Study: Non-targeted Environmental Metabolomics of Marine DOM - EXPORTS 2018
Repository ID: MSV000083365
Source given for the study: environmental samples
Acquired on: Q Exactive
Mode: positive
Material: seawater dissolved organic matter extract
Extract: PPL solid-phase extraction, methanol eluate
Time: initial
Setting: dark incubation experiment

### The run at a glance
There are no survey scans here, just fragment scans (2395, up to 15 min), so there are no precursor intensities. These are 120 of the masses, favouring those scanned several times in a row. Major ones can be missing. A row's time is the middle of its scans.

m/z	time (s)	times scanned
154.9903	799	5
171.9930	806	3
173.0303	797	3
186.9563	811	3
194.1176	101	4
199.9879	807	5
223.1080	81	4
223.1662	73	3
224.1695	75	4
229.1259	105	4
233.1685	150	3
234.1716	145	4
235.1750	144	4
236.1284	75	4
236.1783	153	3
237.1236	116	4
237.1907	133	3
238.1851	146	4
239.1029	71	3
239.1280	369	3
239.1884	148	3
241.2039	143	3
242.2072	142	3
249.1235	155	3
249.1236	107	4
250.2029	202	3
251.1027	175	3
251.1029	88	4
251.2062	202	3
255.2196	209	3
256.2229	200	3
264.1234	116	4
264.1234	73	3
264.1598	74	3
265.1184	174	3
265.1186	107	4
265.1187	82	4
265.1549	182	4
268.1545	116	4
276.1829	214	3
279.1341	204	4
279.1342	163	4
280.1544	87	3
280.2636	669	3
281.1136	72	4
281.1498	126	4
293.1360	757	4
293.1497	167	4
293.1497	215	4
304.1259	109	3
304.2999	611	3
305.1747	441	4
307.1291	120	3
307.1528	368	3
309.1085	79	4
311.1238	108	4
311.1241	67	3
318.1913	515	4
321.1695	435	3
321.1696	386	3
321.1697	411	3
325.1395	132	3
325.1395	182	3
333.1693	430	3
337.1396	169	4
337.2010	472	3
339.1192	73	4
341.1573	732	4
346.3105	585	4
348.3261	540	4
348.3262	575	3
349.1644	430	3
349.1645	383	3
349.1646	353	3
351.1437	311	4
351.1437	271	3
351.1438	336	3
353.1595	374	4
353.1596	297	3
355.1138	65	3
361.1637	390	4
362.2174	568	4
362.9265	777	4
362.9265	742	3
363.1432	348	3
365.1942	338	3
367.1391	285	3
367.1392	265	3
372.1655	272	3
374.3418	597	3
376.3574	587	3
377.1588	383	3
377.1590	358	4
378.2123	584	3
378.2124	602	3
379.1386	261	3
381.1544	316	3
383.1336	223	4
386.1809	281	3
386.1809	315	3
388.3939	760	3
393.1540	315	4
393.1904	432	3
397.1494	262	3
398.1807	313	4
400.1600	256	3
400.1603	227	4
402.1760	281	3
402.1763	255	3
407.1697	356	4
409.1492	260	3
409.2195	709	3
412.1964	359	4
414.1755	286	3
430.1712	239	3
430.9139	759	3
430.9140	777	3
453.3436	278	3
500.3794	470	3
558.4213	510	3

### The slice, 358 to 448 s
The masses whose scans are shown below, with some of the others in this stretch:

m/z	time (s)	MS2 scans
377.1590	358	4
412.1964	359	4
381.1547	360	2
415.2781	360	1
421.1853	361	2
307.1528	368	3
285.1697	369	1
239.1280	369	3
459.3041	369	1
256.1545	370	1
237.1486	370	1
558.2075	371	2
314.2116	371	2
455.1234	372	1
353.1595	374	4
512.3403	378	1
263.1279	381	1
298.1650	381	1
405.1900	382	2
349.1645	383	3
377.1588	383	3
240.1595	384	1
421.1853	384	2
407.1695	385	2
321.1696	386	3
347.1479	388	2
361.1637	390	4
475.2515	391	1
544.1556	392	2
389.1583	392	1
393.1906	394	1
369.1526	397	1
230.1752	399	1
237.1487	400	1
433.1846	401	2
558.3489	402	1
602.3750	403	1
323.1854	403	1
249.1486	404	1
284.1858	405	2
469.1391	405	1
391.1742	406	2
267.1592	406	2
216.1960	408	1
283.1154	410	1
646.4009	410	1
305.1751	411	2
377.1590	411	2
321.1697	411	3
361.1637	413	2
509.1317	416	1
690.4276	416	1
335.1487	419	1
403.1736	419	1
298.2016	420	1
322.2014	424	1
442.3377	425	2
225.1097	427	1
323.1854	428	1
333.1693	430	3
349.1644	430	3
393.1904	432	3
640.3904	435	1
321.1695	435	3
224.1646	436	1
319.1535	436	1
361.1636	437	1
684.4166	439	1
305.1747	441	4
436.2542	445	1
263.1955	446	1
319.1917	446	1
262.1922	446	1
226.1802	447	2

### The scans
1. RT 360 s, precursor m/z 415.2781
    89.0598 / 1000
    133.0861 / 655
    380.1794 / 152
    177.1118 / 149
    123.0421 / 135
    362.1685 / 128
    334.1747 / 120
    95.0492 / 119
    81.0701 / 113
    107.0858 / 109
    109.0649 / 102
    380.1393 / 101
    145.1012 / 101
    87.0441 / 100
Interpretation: By mass alone: 145.1012 C11H13+, 133.0861 C6H13O3+, 109.0649 C7H9O+, 107.0858 C8H11+, 95.0492 C6H7O+, 89.0598 C4H9O2+, 87.0441 C4H7O2+, 81.0701 C6H9+.

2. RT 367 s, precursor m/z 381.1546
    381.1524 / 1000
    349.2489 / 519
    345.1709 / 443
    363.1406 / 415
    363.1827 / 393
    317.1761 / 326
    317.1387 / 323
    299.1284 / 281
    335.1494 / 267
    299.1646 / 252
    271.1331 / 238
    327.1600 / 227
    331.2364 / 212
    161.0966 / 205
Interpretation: C19H25O8+; most likely C19H24O8 as [M+H]+. No structure assigned.
Assigned peaks:
161.0966 = C11H13O+
271.1331 = C17H19O3+
299.1284 = C18H19O4+
317.1387 = C18H21O5+ (loss of CH2O2 + H2O)
335.1494 = C18H23O6+ (loss of CH2O2)
381.1524 = C19H25O8+ precursor

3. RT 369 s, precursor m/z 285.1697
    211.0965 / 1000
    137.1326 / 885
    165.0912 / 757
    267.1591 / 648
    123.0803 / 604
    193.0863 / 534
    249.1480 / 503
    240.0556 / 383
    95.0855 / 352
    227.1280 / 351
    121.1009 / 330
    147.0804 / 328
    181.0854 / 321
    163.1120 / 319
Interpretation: The ion is C15H25O5+.
Assigned peaks:
95.0855 = C7H11+
121.1009 = C9H13+
137.1326 = C10H17+
147.0804 = C10H11O+
163.1120 = C11H15O+
165.0912 = C10H13O2+
181.0854 = C10H13O3+
211.0965 = C11H15O4+ (loss of C4H10O)
227.1280 = C12H19O4+ (loss of C3H6O)
249.1480 = C15H21O3+ (loss of 2 H2O)
267.1591 = C15H23O4+ (loss of H2O)

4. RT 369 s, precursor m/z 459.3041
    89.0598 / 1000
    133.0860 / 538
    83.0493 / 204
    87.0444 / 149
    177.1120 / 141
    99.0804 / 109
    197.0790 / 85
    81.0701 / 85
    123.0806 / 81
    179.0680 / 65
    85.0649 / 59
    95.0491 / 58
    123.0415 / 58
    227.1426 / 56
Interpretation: By mass alone: 133.0860 C6H13O3+, 99.0804 C6H11O+, 95.0491 C6H7O+, 89.0598 C4H9O2+, 87.0444 C4H7O2+, 85.0649 C5H9O+, 83.0493 C5H7O+, 81.0701 C6H9+.

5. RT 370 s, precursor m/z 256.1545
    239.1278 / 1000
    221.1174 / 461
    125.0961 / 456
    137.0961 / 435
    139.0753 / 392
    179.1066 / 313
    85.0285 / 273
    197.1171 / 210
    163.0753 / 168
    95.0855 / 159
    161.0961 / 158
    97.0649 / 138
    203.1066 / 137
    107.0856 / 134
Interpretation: C13H22NO4+; most likely C13H18O4 as [M+NH4]+. No structure assigned.
Assigned peaks:
85.0285 = C4H5O2+
95.0855 = C7H11+
97.0649 = C6H9O+
107.0856 = C8H11+
125.0961 = C8H13O+
137.0961 = C9H13O+
139.0753 = C8H11O2+
161.0961 = C11H13O+
163.0753 = C10H11O2+
179.1066 = C11H15O2+ (loss of C2H7NO2)
197.1171 = C11H17O3+ (loss of C2H5NO)
203.1066 = C13H15O2+ (loss of 2 H2O + NH3)
221.1174 = C13H17O3+ (loss of H2O + NH3)
239.1278 = C13H19O4+ (loss of NH3)

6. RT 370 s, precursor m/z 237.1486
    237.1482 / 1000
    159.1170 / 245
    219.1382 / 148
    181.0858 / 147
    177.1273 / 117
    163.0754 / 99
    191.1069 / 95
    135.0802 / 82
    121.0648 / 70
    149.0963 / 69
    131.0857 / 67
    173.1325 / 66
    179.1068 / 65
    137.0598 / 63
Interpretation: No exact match. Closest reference: Eremofortin B, C=C(C)C1CC2(C)C(=CC1=O)C1OC1C(O)C2C ([M+H]+ 249.1485), shifted by -12.0000 (-C). So [M+H]+ of C14H20O3. The link is tentative.
Assigned peaks:
121.0648 = C8H9O+
131.0857 = C10H11+
135.0802 = C9H11O+
137.0598 = C8H9O2+
149.0963 = C10H13O+ (loss of C4H8O2)
159.1170 = C12H15+ (loss of C2H6O3)
163.0754 = C10H11O2+ (loss of C4H10O)
173.1325 = C13H17+ (loss of CH2O2 + H2O)
177.1273 = C12H17O+ (loss of C2H4O2)
179.1068 = C11H15O2+ (loss of C3H6O)
181.0858 = C10H13O3+ (loss of C4H8)
191.1069 = C12H15O2+ (loss of C2H6O)
219.1382 = C14H19O2+ (loss of H2O)
237.1482 = C14H21O3+ precursor

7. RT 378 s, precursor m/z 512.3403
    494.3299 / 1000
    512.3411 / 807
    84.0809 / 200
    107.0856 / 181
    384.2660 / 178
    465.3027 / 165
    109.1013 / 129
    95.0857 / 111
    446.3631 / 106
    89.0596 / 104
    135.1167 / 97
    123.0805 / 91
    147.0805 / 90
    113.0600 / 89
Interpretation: Tentative composition C28H50NO5S+.
Assigned peaks:
84.0809 = C5H10N+
95.0857 = C7H11+
107.0856 = C8H11+
109.1013 = C8H13+
113.0600 = C6H9O2+
135.1167 = C10H15+
147.0805 = C10H11O+
384.2660 = C25H36O3+•
446.3631 = C28H48NO3+ (loss of H2O2S)
465.3027 = C27H45O4S+ (loss of CH5NO)
494.3299 = C28H48NO4S+ (loss of H2O)
512.3411 = C28H50NO5S+ precursor

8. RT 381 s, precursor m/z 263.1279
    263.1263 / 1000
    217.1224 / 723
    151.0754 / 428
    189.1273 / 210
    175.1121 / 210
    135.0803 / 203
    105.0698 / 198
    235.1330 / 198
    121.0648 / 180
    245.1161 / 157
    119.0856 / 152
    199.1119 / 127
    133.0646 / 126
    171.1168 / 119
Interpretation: Neutral losses: CO to 235.1330, CH2O2 to 217.1224, CH2O2 + H2O to 199.1119, C2H2O3 to 189.1273. By mass alone: 171.1168 C13H15+, 151.0754 C9H11O2+, 135.0803 C9H11O+, 121.0648 C8H9O+, 119.0856 C9H11+, 105.0698 C8H9+.

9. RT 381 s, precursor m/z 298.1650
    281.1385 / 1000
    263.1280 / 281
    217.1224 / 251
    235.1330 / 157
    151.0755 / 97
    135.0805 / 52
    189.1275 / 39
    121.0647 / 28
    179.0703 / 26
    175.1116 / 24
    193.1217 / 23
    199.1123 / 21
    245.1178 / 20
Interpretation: C15H24NO5+; most likely C15H20O5 as [M+NH4]+. No structure assigned.
Assigned peaks:
135.0805 = C9H11O+
151.0755 = C9H11O2+
217.1224 = C14H17O2+
235.1330 = C14H19O3+ (loss of CH5NO2)
263.1280 = C15H19O4+ (loss of H2O + NH3)
281.1385 = C15H21O5+ (loss of NH3)

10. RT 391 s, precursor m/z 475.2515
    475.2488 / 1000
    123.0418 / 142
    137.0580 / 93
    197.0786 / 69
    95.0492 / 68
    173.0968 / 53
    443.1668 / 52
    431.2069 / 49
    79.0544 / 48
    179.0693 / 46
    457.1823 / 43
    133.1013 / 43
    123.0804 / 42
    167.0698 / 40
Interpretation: C21H40NaO10+; most likely C21H40O10 as [M+Na]+. No structure assigned. Another ion of the same compound would help confirm this.
Assigned peaks:
79.0544 = C6H7+
95.0492 = C6H7O+
123.0418 = C5H8NaO2+
133.1013 = C10H13+
137.0580 = C6H10NaO2+
167.0698 = C9H11O3+
173.0968 = C12H13O+
197.0786 = C8H14NaO4+
475.2488 = C21H40NaO10+ precursor

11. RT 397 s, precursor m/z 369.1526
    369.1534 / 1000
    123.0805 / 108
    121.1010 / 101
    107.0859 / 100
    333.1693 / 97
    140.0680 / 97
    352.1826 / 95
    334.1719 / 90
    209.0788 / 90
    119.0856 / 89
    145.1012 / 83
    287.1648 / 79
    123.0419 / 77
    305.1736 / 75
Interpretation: C16H26NaO8+; most likely C16H26O8 as [M+Na]+. No structure assigned. Another ion of the same compound would help confirm this.
Assigned peaks:
107.0859 = C8H11+
119.0856 = C9H11+
121.1010 = C9H13+
123.0419 = C5H8NaO2+
145.1012 = C11H13+
209.0788 = C9H14NaO4+
369.1534 = C16H26NaO8+ precursor

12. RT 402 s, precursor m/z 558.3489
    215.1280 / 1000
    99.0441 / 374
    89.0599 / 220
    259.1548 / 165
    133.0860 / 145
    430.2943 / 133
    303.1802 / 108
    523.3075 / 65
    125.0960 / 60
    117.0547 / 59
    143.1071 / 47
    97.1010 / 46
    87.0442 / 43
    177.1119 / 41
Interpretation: C25H52NO12+; most likely C25H48O12 as [M+NH4]+. No structure assigned.
Candidates for C25H48O12 [M+NH4]+, with the chance of each:
O=C(O)CCCCCCCC(=O)OCCOCCOCCOCCOCCOCCOCCOCCO (in silico) (13%)
O=C(CCCCCCCC(=O)OCCOCCOCCOCCO)OCCOCCOCCOCCO (in silico) (9%)
none of these (78%)
Assigned peaks:
87.0442 = C4H7O2+
89.0599 = C4H9O2+
97.1010 = C7H13+
99.0441 = C5H7O2+
117.0547 = C5H9O3+
125.0960 = C8H13O+
133.0860 = C6H13O3+
143.1071 = C8H15O2+
177.1119 = C8H17O4+
215.1280 = C11H19O4+
259.1548 = C13H23O5+
303.1802 = C15H27O6+

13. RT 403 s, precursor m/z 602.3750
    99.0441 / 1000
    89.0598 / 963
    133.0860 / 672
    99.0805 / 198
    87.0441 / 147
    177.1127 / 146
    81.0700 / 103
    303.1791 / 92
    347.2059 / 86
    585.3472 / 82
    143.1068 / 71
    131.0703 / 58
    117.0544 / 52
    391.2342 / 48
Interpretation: C27H56NO13+; most likely C27H52O13 as [M+NH4]+. No structure assigned.
Assigned peaks:
81.0700 = C6H9+
87.0441 = C4H7O2+
89.0598 = C4H9O2+
99.0441 = C5H7O2+
99.0805 = C6H11O+
117.0544 = C5H9O3+
131.0703 = C6H11O3+
133.0860 = C6H13O3+
143.1068 = C8H15O2+
177.1127 = C8H17O4+
585.3472 = C27H53O13+ (loss of NH3)

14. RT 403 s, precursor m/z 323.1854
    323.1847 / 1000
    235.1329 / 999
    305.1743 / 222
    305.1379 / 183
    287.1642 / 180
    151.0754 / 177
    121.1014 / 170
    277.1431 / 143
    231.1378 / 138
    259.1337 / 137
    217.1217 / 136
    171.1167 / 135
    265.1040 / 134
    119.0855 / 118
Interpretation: The ion is C18H27O5+.
Assigned peaks:
119.0855 = C9H11+
121.1014 = C9H13+
151.0754 = C9H11O2+
171.1167 = C13H15+
217.1217 = C14H17O2+
231.1378 = C15H19O2+ (loss of C3H8O3)
235.1329 = C14H19O3+ (loss of C4H8O2)
259.1337 = C16H19O3+
277.1431 = C16H21O4+ (loss of C2H6O)
287.1642 = C18H23O3+ (loss of 2 H2O)
305.1743 = C18H25O4+ (loss of H2O)
323.1847 = C18H27O5+ precursor

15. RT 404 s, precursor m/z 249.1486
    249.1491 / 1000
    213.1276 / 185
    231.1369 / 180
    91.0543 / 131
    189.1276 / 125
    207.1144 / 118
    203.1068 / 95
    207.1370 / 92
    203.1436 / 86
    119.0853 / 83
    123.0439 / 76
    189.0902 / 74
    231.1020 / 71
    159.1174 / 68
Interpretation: C15H21O3+; most likely C15H20O3 as [M+H]+. No structure assigned.
Assigned peaks:
91.0543 = C7H7+
119.0853 = C9H11+
123.0439 = C7H7O2+
159.1174 = C12H15+ (loss of C3H6O3)
189.0902 = C12H13O2+ (loss of C3H8O)
189.1276 = C13H17O+ (loss of C2H4O2)
203.1068 = C13H15O2+ (loss of C2H6O)
203.1436 = C14H19O+ (loss of CH2O2)
213.1276 = C15H17O+ (loss of 2 H2O)
249.1491 = C15H21O3+ precursor

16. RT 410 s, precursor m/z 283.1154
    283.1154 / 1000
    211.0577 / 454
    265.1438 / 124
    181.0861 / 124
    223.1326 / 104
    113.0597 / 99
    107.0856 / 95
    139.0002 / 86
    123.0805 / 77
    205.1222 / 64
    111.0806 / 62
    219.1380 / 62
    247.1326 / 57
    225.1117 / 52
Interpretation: C12H20NaO6+; most likely C12H20O6 as [M+Na]+. No structure assigned.
Candidates for C12H20O6 [M+Na]+, with the chance of each:
bis(1-methoxypropan-2-yl) (Z)-but-2-enedioate, COCC(C)OC(=O)C=CC(=O)OC(C)COC (9%)
bis(1-hydroxybutyl) (Z)-but-2-enedioate, CCCC(O)OC(=O)C=CC(=O)OC(O)CCC (4%)
none of these (87%)
Assigned peaks:
107.0856 = C8H11+
111.0806 = C7H11O+
113.0597 = C6H9O2+
139.0002 = C4H4NaO4+
181.0861 = C10H13O3+
211.0577 = C8H12NaO5+ (loss of C4H8O)
225.1117 = C12H17O4+
283.1154 = C12H20NaO6+ precursor

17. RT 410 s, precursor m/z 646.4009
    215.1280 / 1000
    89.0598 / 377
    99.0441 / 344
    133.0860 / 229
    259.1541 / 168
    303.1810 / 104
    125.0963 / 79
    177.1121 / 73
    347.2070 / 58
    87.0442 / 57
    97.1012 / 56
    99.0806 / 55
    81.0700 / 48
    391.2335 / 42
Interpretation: C29H60NO14+; most likely C29H56O14 as [M+NH4]+. No structure assigned.
Candidates for C29H56O14 [M+NH4]+, with the chance of each:
O=C(O)CCCCCCCC(=O)OCCOCCOCCOCCOCCOCCOCCOCCOCCOCCO (in silico) (16%)
none of these (84%)
Assigned peaks:
81.0700 = C6H9+
87.0442 = C4H7O2+
89.0598 = C4H9O2+
97.1012 = C7H13+
99.0441 = C5H7O2+
99.0806 = C6H11O+
125.0963 = C8H13O+
133.0860 = C6H13O3+
177.1121 = C8H17O4+
215.1280 = C11H19O4+
259.1541 = C13H23O5+
303.1810 = C15H27O6+
347.2070 = C17H31O7+

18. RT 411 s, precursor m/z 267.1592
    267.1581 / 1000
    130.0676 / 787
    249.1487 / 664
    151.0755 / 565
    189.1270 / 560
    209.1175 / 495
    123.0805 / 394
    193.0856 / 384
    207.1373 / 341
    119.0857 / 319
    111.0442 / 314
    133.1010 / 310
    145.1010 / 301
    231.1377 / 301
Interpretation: The ion is C15H23O4+.
Assigned peaks:
111.0442 = C6H7O2+
119.0857 = C9H11+
133.1010 = C10H13+
145.1010 = C11H13+
151.0755 = C9H11O2+
189.1270 = C13H17O+ (loss of C2H6O3)
193.0856 = C11H13O3+ (loss of C4H10O)
207.1373 = C13H19O2+ (loss of C2H4O2)
209.1175 = C12H17O3+ (loss of C3H6O)
231.1377 = C15H19O2+ (loss of 2 H2O)
249.1487 = C15H21O3+ (loss of H2O)
267.1581 = C15H23O4+ precursor

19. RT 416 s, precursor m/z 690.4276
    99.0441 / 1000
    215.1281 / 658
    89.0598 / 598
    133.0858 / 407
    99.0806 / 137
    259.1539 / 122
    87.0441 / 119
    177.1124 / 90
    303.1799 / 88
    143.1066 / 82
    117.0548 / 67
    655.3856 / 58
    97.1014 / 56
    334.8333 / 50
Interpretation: C31H64NO15+; most likely C31H60O15 as [M+NH4]+. No structure assigned.
Candidates for C31H60O15 [M+NH4]+, with the chance of each:
C#CCOCCOCCOCCOCCOCCOCCOCCOCCOCCOCCOCCOCCOCCOCCO (18%)
C=CC(=O)OCCOCCOCCOCCOCCOCCOCCOCCOCCOCCOCCOCCOCCOCC (6%)
none of these (76%)
Assigned peaks:
87.0441 = C4H7O2+
89.0598 = C4H9O2+
97.1014 = C7H13+
99.0441 = C5H7O2+
99.0806 = C6H11O+
117.0548 = C5H9O3+
133.0858 = C6H13O3+
143.1066 = C8H15O2+
177.1124 = C8H17O4+
215.1281 = C11H19O4+
259.1539 = C13H23O5+
303.1799 = C15H27O6+

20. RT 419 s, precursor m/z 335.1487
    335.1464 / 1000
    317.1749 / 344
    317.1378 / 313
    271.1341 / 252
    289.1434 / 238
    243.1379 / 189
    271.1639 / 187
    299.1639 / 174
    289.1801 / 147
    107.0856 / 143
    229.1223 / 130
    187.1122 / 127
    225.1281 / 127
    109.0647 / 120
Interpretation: Neutral losses: H2O to 317.1378, CH2O2 to 289.1434. By mass alone: 109.0647 C7H9O+, 107.0856 C8H11+.

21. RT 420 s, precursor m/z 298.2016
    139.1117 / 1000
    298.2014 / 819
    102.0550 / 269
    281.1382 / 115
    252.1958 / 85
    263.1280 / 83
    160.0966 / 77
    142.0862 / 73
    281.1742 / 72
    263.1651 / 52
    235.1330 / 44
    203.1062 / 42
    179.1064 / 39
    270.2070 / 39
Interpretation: The ion is C16H28NO4+.
Assigned peaks:
102.0550 = C4H8NO2+
139.1117 = C9H15O+
142.0862 = C7H12NO2+
160.0966 = C7H14NO3+
203.1062 = C13H15O2+
235.1330 = C14H19O3+
252.1958 = C15H26NO2+ (loss of CH2O2)
263.1651 = C16H23O3+ (loss of H2O + NH3)
281.1742 = C16H25O4+ (loss of NH3)
298.2014 = C16H28NO4+ precursor

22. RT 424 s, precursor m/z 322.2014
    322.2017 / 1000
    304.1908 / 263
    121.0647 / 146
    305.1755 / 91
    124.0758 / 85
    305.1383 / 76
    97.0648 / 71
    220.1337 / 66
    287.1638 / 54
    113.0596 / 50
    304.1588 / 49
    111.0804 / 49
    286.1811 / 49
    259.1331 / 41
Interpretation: The ion is C18H28NO4+.
Assigned peaks:
97.0648 = C6H9O+
111.0804 = C7H11O+
113.0596 = C6H9O2+
121.0647 = C8H9O+
124.0758 = C7H10NO+
220.1337 = C13H18NO2+
259.1331 = C16H19O3+
286.1811 = C18H24NO2+ (loss of 2 H2O)
287.1638 = C18H23O3+ (loss of H2O + NH3)
304.1908 = C18H26NO3+ (loss of H2O)
305.1755 = C18H25O4+ (loss of NH3)
322.2017 = C18H28NO4+ precursor

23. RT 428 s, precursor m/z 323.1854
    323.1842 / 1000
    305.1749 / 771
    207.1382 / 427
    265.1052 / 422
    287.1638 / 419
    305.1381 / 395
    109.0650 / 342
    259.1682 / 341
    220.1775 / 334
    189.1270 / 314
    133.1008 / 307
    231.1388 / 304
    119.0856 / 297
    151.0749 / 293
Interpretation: The ion is C18H27O5+.
Candidates for C18H26O5 [M+H]+, with the chance of each:
C=CCCC1C(=O)OC2OC3(C)CCC4C(C)CCC1C24OO3 (8%)
C=C1COC2OC3OC4(C)CCC5C(C)CCC(C12C)C35OO4 (5%)
none of these (87%)
Assigned peaks:
109.0650 = C7H9O+
119.0856 = C9H11+
133.1008 = C10H13+
151.0749 = C9H11O2+
189.1270 = C13H17O+
207.1382 = C13H19O2+
231.1388 = C15H19O2+ (loss of C3H8O3)
287.1638 = C18H23O3+ (loss of 2 H2O)
305.1749 = C18H25O4+ (loss of H2O)
323.1842 = C18H27O5+ precursor

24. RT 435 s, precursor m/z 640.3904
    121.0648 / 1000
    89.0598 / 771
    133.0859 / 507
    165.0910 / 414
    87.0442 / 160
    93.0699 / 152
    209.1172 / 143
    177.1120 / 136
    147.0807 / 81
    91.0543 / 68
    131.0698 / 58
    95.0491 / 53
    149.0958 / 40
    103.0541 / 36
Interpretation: Likely OCCOCCOCCOCCOCCOCCOCCOCCOCCOCCOCCOCCOc1ccccc1 (C30H54O13, [M+NH4]+). Likely class: Phenol ethers.
Candidates for C30H54O13 [M+NH4]+, with the chance of each:
OCCOCCOCCOCCOCCOCCOCCOCCOCCOCCOCCOCCOc1ccccc1 (75%)
none of these (25%)
Assigned peaks:
87.0442 = C4H7O2+
89.0598 = C4H9O2+ (*CCOCCO)
91.0543 = C7H7+
93.0699 = C7H9+
95.0491 = C6H7O+ (*Oc1ccccc1)
121.0648 = C8H9O+ (*CCOc1ccccc1)
131.0698 = C6H11O3+
133.0859 = C6H13O3+ (*CCOCCOCCO)
147.0807 = C10H11O+
165.0910 = C10H13O2+ (*CCOCCOc1ccccc1)
177.1120 = C8H17O4+ (*CCOCCOCCOCCO)
209.1172 = C12H17O3+ (*CCOCCOCCOc1ccccc1)

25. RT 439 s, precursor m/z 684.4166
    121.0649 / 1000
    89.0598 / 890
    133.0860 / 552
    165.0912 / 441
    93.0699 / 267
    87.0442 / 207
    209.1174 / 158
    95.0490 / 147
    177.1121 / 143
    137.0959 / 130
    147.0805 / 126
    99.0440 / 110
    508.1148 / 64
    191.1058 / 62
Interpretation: Tentatively OCCOCCOCCOCCOCCOCCOCCOCCOCCOCCOCCOCCOCCOc1ccccc1 (C32H58O14, [M+NH4]+). Likely class: Phenol ethers.
Candidates for C32H58O14 [M+NH4]+, with the chance of each:
OCCOCCOCCOCCOCCOCCOCCOCCOCCOCCOCCOCCOCCOc1ccccc1 (59%)
none of these (41%)
Assigned peaks:
87.0442 = C4H7O2+
89.0598 = C4H9O2+
93.0699 = C7H9+
95.0490 = C6H7O+
99.0440 = C5H7O2+
121.0649 = C8H9O+
133.0860 = C6H13O3+
137.0959 = C9H13O+
147.0805 = C10H11O+
165.0912 = C10H13O2+
177.1121 = C8H17O4+
191.1058 = C12H15O2+
209.1174 = C12H17O3+

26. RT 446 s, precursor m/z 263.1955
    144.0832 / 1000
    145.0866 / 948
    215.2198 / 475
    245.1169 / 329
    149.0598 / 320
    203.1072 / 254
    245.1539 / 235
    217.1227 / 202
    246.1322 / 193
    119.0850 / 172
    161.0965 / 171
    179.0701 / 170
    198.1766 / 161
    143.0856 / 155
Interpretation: Unknown.

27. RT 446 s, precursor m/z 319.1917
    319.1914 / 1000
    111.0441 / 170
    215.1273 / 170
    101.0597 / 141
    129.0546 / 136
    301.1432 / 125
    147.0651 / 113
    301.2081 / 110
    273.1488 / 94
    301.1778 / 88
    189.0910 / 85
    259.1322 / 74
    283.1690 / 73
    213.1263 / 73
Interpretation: Neutral losses: C2H6O to 273.1488. By mass alone: 147.0651 C6H11O4+, 129.0546 C6H9O3+, 111.0441 C6H7O2+, 101.0597 C5H9O2+.

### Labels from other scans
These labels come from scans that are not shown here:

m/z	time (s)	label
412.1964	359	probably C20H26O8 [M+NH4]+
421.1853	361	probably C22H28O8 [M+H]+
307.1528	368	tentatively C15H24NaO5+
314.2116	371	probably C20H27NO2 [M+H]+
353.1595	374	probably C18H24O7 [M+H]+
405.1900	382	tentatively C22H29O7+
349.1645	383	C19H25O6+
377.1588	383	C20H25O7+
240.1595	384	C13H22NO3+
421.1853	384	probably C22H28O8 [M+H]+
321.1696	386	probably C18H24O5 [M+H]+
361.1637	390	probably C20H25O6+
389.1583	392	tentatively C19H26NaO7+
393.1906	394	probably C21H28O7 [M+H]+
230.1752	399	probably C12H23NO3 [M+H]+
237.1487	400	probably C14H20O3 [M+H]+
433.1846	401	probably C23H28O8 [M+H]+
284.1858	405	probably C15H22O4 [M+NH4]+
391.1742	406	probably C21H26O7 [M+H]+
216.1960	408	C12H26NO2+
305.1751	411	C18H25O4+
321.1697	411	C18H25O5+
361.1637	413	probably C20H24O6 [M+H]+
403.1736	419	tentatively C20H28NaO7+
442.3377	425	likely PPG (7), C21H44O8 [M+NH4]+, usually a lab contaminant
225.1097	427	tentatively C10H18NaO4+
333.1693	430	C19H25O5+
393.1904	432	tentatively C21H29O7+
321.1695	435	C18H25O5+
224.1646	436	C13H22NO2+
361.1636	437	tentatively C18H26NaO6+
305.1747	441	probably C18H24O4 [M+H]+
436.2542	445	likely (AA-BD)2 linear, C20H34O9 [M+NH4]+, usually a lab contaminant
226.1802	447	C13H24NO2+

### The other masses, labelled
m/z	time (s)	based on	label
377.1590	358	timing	probably [M+H-H2O]+ of the molecule that gives 412.1964 (C20H26O8)
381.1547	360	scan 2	probably C19H24O8 [M+H]+
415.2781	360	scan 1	unknown
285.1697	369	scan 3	C15H25O5+
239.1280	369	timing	probably [M+H]+ of the molecule that gives 256.1545 (C13H18O4)
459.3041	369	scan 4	unknown
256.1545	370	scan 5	probably C13H18O4 [M+NH4]+
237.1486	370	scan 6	probably C14H20O3 [M+H]+
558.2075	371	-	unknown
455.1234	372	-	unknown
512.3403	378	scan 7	tentatively C28H50NO5S+
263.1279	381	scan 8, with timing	probably [M+H-H2O]+ of the molecule that gives 298.1650 (C15H20O5)
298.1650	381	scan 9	probably C15H20O5 [M+NH4]+
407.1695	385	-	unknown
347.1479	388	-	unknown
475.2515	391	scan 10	probably C21H40O10 [M+Na]+
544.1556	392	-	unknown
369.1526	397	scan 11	probably C16H26O8 [M+Na]+
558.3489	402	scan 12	probably C25H48O12 [M+NH4]+, in a PEG-type series, so probably a contaminant
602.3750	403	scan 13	probably C27H52O13 [M+NH4]+, in a PEG-type series, so probably a contaminant
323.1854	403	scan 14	C18H27O5+
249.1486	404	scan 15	probably C15H20O3 [M+H]+
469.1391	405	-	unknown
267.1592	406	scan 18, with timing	probably [M+H]+ of the molecule that gives 284.1858 (C15H22O4)
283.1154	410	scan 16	probably C12H20O6 [M+Na]+
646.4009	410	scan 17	probably C29H56O14 [M+NH4]+, in a PEG-type series, so probably a contaminant
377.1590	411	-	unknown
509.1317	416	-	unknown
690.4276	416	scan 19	probably C31H60O15 [M+NH4]+, in a PEG-type series, so probably a contaminant
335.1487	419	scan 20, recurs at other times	unknown (perhaps background, or a peak's tail)
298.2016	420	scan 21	C16H28NO4+
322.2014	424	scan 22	C18H28NO4+
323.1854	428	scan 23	C18H27O5+
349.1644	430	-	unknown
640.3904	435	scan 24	likely OCCOCCOCCOCCOCCOCCOCCOCCOCCOCCOCCOCCOc1ccccc1, C30H54O13 [M+NH4]+, usually a lab contaminant
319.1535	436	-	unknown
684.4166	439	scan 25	tentatively OCCOCCOCCOCCOCCOCCOCCOCCOCCOCCOCCOCCOCCOc1ccccc1, C32H58O14 [M+NH4]+, usually a lab contaminant
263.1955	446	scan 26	unknown
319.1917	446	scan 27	unknown
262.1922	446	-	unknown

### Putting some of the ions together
- At 359 s, 2 masses probably come from one molecule, C20H26O8: 412.1964 [M+NH4]+ and 377.1590 [M+H-H2O]+.
- At 370 s, 2 masses probably come from one molecule, C13H18O4: 256.1545 [M+NH4]+ and 239.1280 [M+H]+.
- At 381 s, 2 masses probably come from one molecule, C15H20O5: 298.1650 [M+NH4]+ and 263.1279 [M+H-H2O]+.
- At 405 s, 2 masses probably come from one molecule, C15H22O4: 284.1858 [M+NH4]+ and 267.1592 [M+H]+.